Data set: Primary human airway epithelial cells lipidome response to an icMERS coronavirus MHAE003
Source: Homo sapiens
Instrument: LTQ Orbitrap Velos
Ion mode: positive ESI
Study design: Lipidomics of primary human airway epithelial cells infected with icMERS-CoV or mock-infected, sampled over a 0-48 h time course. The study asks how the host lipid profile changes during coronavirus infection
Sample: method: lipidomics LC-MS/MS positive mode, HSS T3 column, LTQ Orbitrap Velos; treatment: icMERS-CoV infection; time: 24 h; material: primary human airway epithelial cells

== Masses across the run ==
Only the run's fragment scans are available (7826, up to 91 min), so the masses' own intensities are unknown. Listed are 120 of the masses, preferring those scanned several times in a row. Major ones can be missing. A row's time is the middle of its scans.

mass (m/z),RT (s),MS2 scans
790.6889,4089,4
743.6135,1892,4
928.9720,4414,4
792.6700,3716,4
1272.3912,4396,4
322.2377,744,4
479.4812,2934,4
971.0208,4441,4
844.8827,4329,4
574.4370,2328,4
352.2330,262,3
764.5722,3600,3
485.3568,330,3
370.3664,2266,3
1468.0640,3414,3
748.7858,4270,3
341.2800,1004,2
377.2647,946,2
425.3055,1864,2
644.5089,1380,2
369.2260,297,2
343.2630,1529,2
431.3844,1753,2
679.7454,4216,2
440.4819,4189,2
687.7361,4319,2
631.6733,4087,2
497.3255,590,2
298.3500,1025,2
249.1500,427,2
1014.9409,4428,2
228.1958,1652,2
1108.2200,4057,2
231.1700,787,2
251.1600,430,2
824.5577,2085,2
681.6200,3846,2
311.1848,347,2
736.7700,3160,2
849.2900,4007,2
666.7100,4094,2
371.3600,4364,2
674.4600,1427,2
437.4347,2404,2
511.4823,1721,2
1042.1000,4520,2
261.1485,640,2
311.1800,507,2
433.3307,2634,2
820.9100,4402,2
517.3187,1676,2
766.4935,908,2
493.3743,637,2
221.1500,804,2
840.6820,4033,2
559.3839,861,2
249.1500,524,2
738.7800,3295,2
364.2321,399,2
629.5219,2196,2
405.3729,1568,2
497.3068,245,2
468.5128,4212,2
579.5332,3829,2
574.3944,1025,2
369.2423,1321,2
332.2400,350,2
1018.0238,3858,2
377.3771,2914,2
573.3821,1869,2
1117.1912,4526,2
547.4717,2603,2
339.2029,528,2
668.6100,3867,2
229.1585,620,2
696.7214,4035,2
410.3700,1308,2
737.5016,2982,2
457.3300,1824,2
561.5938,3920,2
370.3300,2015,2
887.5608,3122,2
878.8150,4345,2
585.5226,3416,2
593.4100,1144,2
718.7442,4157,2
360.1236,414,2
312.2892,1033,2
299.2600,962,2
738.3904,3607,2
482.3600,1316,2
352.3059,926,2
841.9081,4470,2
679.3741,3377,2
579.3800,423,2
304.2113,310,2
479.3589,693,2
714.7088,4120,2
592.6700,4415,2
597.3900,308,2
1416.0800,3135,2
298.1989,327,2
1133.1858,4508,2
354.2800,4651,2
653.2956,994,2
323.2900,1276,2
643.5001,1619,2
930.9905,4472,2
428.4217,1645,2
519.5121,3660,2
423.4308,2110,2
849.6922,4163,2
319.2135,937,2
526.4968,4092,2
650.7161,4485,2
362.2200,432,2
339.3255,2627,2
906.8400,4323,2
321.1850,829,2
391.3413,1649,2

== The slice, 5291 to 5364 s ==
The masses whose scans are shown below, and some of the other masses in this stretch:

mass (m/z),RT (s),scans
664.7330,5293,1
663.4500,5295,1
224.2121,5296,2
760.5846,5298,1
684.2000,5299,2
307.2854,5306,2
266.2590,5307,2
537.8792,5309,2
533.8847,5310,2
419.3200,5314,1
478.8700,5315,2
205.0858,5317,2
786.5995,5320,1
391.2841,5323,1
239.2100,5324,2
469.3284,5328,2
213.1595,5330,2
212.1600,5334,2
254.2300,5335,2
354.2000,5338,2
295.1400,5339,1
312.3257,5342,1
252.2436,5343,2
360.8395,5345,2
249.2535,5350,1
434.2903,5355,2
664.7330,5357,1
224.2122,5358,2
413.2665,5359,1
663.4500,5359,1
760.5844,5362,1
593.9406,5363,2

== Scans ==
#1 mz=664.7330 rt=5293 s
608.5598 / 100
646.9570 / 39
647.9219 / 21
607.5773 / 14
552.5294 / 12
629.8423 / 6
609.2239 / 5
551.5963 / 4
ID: Likely inorganic or metal-containing ion.

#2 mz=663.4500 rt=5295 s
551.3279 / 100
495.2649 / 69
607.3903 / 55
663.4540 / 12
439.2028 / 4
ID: Likely Tris(2,4-di-tert-butylphenyl)phosphate, CC(C)(C)c1ccc(OP(=O)(Oc2ccc(C(C)(C)C)cc2C(C)(C)C)Oc2ccc(C(C)(C)C)cc2C(C)(C)C)c(C(C)(C)C)c1 (C42H63O4P, [M+H]+).
Chance of each structure for C42H63O4P [M+H]+:
  Tris(2,4-di-tert-butylphenyl)phosphate, CC(C)(C)c1ccc(OP(=O)(Oc2ccc(C(C)(C)C)cc2C(C)(C)C)Oc2ccc(C(C)(C)C)cc2C(C)(C)C)c(C(C)(C)C)c1: 0.80
  tris(3,5-ditert-butylphenyl) phosphate, CC(C)(C)c1cc(OP(=O)(Oc2cc(C(C)(C)C)cc(C(C)(C)C)c2)Oc2cc(C(C)(C)C)cc(C(C)(C)C)c2)cc(C(C)(C)C)c1: 0.04
  something else: 0.16
Annotated peaks:
  m/z 663.4540 precursor
  m/z 607.3903 C38H56O4P+ (C4H8 lost)
  m/z 551.3279 C34H48O4P+
  m/z 495.2649 C30H40O4P+
  m/z 439.2028 C26H32O4P+

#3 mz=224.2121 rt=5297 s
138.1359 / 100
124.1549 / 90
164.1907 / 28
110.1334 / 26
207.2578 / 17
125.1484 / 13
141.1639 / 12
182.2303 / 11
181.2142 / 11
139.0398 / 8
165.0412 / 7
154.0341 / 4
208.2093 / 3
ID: The ion is C13H26N3+. A better scan would help confirm this. Some main peaks are unassigned, so the spectrum may be mixed.

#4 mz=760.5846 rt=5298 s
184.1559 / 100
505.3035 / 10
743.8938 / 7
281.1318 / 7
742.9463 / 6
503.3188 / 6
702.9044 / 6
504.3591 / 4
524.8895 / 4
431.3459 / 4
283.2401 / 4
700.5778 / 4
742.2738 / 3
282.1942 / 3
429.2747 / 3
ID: Tentative composition C42H83NO8P+. A better scan would help confirm this. Some main peaks are unassigned, so the spectrum may be mixed.

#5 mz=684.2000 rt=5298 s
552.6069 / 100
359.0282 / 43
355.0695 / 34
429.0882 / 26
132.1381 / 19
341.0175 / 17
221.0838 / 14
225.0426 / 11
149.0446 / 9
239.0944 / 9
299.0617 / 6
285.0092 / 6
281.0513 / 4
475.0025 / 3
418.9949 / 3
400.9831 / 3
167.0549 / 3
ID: Likely siloxane background ion.

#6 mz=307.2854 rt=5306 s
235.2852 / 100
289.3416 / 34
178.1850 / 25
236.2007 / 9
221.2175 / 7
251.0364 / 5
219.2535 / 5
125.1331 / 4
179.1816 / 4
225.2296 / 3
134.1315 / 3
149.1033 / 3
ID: The ion is C18H35N4+. A better scan would help confirm this.

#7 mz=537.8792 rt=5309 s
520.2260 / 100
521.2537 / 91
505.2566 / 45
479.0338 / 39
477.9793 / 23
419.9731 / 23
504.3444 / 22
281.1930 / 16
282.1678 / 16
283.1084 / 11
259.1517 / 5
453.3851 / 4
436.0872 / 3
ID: Likely inorganic or metal-containing ion. A better scan would help confirm this.

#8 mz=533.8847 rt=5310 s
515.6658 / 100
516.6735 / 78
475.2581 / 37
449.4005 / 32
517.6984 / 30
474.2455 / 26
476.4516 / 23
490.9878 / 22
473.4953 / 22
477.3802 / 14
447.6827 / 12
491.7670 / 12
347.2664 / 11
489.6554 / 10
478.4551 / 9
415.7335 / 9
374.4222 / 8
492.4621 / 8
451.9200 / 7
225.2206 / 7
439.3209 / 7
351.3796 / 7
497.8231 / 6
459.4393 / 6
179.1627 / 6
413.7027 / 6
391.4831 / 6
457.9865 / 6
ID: Likely inorganic or metal-containing ion. A better scan would help confirm this.

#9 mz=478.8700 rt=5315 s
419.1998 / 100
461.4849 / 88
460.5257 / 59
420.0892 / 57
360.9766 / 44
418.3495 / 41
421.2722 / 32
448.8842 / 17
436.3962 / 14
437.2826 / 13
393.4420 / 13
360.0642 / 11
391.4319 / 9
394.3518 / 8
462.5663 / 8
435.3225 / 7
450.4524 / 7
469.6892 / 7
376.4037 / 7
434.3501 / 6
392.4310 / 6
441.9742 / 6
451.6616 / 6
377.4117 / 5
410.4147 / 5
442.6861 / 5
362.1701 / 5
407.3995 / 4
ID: Likely inorganic or metal-containing ion. A better scan would help confirm this.

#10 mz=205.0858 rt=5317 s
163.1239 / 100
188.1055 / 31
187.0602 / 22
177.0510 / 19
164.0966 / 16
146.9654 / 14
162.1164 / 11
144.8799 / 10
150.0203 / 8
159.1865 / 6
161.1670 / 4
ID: Tentative composition C12H13O3+. A better scan would help confirm this. Some main peaks are unassigned, so the spectrum may be mixed.

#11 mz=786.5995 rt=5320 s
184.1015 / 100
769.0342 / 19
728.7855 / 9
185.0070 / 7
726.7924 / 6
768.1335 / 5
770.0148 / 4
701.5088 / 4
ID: Tentative composition C44H85NO8P+.

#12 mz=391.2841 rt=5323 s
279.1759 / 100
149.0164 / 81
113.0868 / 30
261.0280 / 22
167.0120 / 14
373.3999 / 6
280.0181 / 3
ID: Tentative composition C24H39O4+. A better scan would help confirm this. Some main peaks are unassigned, so the spectrum may be mixed.

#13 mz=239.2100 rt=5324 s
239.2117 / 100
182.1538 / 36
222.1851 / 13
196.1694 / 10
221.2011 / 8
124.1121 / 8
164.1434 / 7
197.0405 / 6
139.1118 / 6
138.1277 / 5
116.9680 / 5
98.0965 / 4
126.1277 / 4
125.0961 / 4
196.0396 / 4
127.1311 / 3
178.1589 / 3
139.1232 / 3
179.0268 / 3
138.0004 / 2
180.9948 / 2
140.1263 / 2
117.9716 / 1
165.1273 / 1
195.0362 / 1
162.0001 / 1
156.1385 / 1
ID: C14H27N2O+; most likely C14H26N2O as [M+H]+. No structure assigned.
Annotated peaks:
  m/z 239.2117 precursor
  m/z 222.1851 C14H24NO+ (NH3 lost)
  m/z 221.2011 C14H25N2+ (H2O lost)
  m/z 196.1694 C12H22NO+ (C2H5N lost)
  m/z 182.1538 C11H20NO+ (C3H7N lost)
  m/z 178.1589 C12H20N+ (C2H7NO lost)
  m/z 164.1434 C11H18N+ (C3H9NO lost)
  m/z 139.1232 C8H15N2+
  m/z 139.1118 C9H15O+
  m/z 138.1277 C9H16N+
  m/z 126.1277 C8H16N+
  m/z 125.0961 C8H13O+
  m/z 124.1121 C8H14N+
  m/z 98.0965 C6H12N+

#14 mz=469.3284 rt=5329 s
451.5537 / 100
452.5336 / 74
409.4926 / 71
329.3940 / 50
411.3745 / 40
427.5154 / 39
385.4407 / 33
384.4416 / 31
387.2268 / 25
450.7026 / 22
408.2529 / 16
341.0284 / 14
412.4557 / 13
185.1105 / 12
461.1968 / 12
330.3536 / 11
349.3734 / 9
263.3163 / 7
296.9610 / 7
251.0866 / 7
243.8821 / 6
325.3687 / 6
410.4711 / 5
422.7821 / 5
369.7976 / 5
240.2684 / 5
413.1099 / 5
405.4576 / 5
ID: Tentative composition C28H46NaO4+. A better scan would help confirm this.

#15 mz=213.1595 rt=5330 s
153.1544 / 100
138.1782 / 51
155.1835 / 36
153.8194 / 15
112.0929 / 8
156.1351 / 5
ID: Tentative composition C11H21N2O2+. A better scan would help confirm this. Some main peaks are unassigned, so the spectrum may be mixed.

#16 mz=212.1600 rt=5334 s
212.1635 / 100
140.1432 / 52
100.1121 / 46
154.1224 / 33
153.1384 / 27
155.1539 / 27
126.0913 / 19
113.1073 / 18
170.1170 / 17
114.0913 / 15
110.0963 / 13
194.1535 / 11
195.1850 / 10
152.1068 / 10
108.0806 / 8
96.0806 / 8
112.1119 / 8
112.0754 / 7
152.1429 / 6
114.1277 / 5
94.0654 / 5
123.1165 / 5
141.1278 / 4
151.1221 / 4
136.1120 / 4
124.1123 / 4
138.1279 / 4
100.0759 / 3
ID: Formula: undetermined. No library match.

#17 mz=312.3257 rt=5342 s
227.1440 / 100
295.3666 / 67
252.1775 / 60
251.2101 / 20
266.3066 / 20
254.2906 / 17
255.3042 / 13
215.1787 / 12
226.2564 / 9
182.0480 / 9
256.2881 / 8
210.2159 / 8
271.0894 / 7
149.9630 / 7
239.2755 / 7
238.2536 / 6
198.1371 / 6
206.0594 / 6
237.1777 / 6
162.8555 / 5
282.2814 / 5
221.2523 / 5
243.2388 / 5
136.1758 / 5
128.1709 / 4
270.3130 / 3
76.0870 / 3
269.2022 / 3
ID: Tentative composition C20H42NO+. Some main peaks are unassigned, so the spectrum may be mixed.

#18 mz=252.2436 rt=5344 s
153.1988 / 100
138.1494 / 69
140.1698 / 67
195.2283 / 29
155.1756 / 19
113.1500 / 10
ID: The ion is C15H30N3+. A better scan would help confirm this. Some main peaks are unassigned, so the spectrum may be mixed.

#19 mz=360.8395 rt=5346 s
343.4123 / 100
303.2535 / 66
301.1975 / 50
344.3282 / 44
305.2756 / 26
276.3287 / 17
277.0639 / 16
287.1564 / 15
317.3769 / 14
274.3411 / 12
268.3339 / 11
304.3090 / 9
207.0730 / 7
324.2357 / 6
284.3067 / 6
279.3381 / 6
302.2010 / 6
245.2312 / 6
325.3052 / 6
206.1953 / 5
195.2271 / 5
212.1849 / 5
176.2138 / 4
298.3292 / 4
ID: Likely inorganic or metal-containing ion. A better scan would help confirm this.

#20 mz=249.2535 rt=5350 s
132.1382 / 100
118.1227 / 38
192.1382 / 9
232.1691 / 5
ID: Fragments with one fitting formula: 132.1382 C7H18NO+, 118.1227 C6H16NO+. Formula: undetermined. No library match.

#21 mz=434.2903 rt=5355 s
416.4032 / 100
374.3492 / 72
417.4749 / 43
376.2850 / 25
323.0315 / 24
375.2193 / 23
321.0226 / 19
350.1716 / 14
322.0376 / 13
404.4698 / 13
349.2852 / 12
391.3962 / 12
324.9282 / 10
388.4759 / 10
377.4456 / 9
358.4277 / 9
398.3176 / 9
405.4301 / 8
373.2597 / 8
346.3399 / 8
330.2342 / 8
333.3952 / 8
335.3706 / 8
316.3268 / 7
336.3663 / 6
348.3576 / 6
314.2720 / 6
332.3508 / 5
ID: Tentative composition C25H40NO5+. Some main peaks are unassigned, so the spectrum may be mixed.

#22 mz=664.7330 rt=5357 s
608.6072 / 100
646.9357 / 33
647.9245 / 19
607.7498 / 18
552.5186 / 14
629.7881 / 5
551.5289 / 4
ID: Likely inorganic or metal-containing ion. A better scan would help confirm this.

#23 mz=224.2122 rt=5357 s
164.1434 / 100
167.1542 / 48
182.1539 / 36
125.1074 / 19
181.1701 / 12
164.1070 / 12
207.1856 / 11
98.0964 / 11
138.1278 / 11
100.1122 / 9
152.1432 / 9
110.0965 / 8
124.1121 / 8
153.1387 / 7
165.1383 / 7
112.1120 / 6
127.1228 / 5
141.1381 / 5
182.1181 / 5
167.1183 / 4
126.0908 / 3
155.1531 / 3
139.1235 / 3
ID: C13H26N3+; most likely C13H25N3 as [M+H]+. No structure assigned.
Chance of each structure for C13H25N3 [M+H]+:
  CC(C)C1N2CC3(C)CN1CC(C)(C2)C3N: 0.11
  something else: 0.89
Annotated peaks:
  m/z 207.1856 C13H23N2+ (NH3 lost)
  m/z 181.1701 C11H21N2+ (C2H5N lost)
  m/z 167.1542 C10H19N2+ (C3H7N lost)
  m/z 165.1383 C10H17N2+ (C3H9N lost)
  m/z 164.1434 C11H18N+ (C2H8N2 lost)
  m/z 153.1387 C9H17N2+ (C4H9N lost)
  m/z 152.1432 C10H18N+ (C3H8N2 lost)
  m/z 141.1381 C8H17N2+ (C5H9N lost)
  m/z 138.1278 C9H16N+ (C4H10N2 lost)
  m/z 127.1228 C7H15N2+ (C6H11N lost)
  m/z 125.1074 C7H13N2+ (C6H13N lost)
  m/z 124.1121 C8H14N+
  m/z 112.1120 C7H14N+
  m/z 110.0965 C7H12N+
  m/z 100.1122 C6H14N+
  m/z 98.0964 C6H12N+

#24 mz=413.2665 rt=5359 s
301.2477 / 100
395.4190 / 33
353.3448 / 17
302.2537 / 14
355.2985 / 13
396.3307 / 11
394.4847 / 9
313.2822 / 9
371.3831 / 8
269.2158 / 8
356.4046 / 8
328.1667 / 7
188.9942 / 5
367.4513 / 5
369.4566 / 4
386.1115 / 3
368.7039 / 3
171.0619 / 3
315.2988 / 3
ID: Tentative composition C24H38NaO4+. A better scan would help confirm this.

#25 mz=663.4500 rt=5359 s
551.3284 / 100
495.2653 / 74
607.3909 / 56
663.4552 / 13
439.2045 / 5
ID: Likely Tris(2,4-di-tert-butylphenyl)phosphate, CC(C)(C)c1ccc(OP(=O)(Oc2ccc(C(C)(C)C)cc2C(C)(C)C)Oc2ccc(C(C)(C)C)cc2C(C)(C)C)c(C(C)(C)C)c1 (C42H63O4P, [M+H]+). Class: Organic phosphoric acids and derivatives.
Chance of each structure for C42H63O4P [M+H]+:
  Tris(2,4-di-tert-butylphenyl)phosphate, CC(C)(C)c1ccc(OP(=O)(Oc2ccc(C(C)(C)C)cc2C(C)(C)C)Oc2ccc(C(C)(C)C)cc2C(C)(C)C)c(C(C)(C)C)c1: 0.80
  tris(3,5-ditert-butylphenyl) phosphate, CC(C)(C)c1cc(OP(=O)(Oc2cc(C(C)(C)C)cc(C(C)(C)C)c2)Oc2cc(C(C)(C)C)cc(C(C)(C)C)c2)cc(C(C)(C)C)c1: 0.04
  something else: 0.16
Annotated peaks:
  m/z 663.4552 precursor
  m/z 607.3909 C38H56O4P+ (C4H8 lost)
  m/z 551.3284 C34H48O4P+
  m/z 495.2653 C30H40O4P+
  m/z 439.2045 C26H32O4P+

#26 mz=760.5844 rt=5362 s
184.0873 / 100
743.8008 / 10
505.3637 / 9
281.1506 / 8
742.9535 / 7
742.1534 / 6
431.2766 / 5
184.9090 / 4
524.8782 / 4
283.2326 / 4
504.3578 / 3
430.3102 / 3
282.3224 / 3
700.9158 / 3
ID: The ion is C42H83NO8P+. Class: Glycerophospholipids.
Annotated peaks:
  m/z 505.3637 C27H54O6P+
  m/z 431.2766 C19H44O8P+
  m/z 281.1506 C12H26O5P+
  m/z 184.0873 C13H12O+•

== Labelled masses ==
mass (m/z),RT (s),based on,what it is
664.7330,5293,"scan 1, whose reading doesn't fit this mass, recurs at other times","not assigned (perhaps background, or a peak's tail)"
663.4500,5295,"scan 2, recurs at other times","likely Tris(2,4-di-tert-butylphenyl)phosphate, C42H63O4P [M+H]+, usually a lab contaminant (perhaps background, or a peak's tail)"
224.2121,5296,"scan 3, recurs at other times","probably C13H26N3+ (the spectrum may be mixed) (perhaps background, or a peak's tail)"
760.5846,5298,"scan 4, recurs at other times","tentatively C42H83NO8P+ (the spectrum may be mixed) (perhaps background, or a peak's tail)"
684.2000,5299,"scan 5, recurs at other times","probably a siloxane background ion (perhaps background, or a peak's tail)"
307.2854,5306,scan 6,probably C18H35N4+
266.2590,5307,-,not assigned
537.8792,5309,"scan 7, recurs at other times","probably an inorganic or metal-containing ion (perhaps background, or a peak's tail)"
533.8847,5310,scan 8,probably an inorganic or metal-containing ion
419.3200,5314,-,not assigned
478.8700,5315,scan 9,probably an inorganic or metal-containing ion
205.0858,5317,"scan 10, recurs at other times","tentatively C12H13O3+ (the spectrum may be mixed) (perhaps background, or a peak's tail)"
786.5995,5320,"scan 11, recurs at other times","tentatively C44H85NO8P+ (perhaps background, or a peak's tail)"
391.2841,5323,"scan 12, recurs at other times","tentatively C24H39O4+ (the spectrum may be mixed) (perhaps background, or a peak's tail)"
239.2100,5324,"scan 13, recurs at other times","probably C14H26N2O [M+H]+ (perhaps background, or a peak's tail)"
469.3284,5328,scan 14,tentatively C28H46NaO4+
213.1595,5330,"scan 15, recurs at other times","tentatively C11H21N2O2+ (the spectrum may be mixed) (perhaps background, or a peak's tail)"
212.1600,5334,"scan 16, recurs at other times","not assigned (perhaps background, or a peak's tail)"
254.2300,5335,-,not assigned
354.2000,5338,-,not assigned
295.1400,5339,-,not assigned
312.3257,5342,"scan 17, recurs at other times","tentatively C20H42NO+ (the spectrum may be mixed) (perhaps background, or a peak's tail)"
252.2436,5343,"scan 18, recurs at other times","probably C15H30N3+ (the spectrum may be mixed) (perhaps background, or a peak's tail)"
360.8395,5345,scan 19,probably an inorganic or metal-containing ion
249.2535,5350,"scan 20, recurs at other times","not assigned (perhaps background, or a peak's tail)"
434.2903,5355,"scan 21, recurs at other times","tentatively C25H40NO5+ (the spectrum may be mixed) (perhaps background, or a peak's tail)"
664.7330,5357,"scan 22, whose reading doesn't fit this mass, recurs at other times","not assigned (perhaps background, or a peak's tail)"
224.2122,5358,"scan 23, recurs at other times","probably C13H25N3 [M+H]+ (perhaps background, or a peak's tail)"
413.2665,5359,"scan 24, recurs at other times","tentatively C24H38NaO4+ (perhaps background, or a peak's tail)"
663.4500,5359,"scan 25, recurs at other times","likely Tris(2,4-di-tert-butylphenyl)phosphate, C42H63O4P [M+H]+, usually a lab contaminant (perhaps background, or a peak's tail)"
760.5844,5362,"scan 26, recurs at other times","C42H83NO8P+ (perhaps background, or a peak's tail)"
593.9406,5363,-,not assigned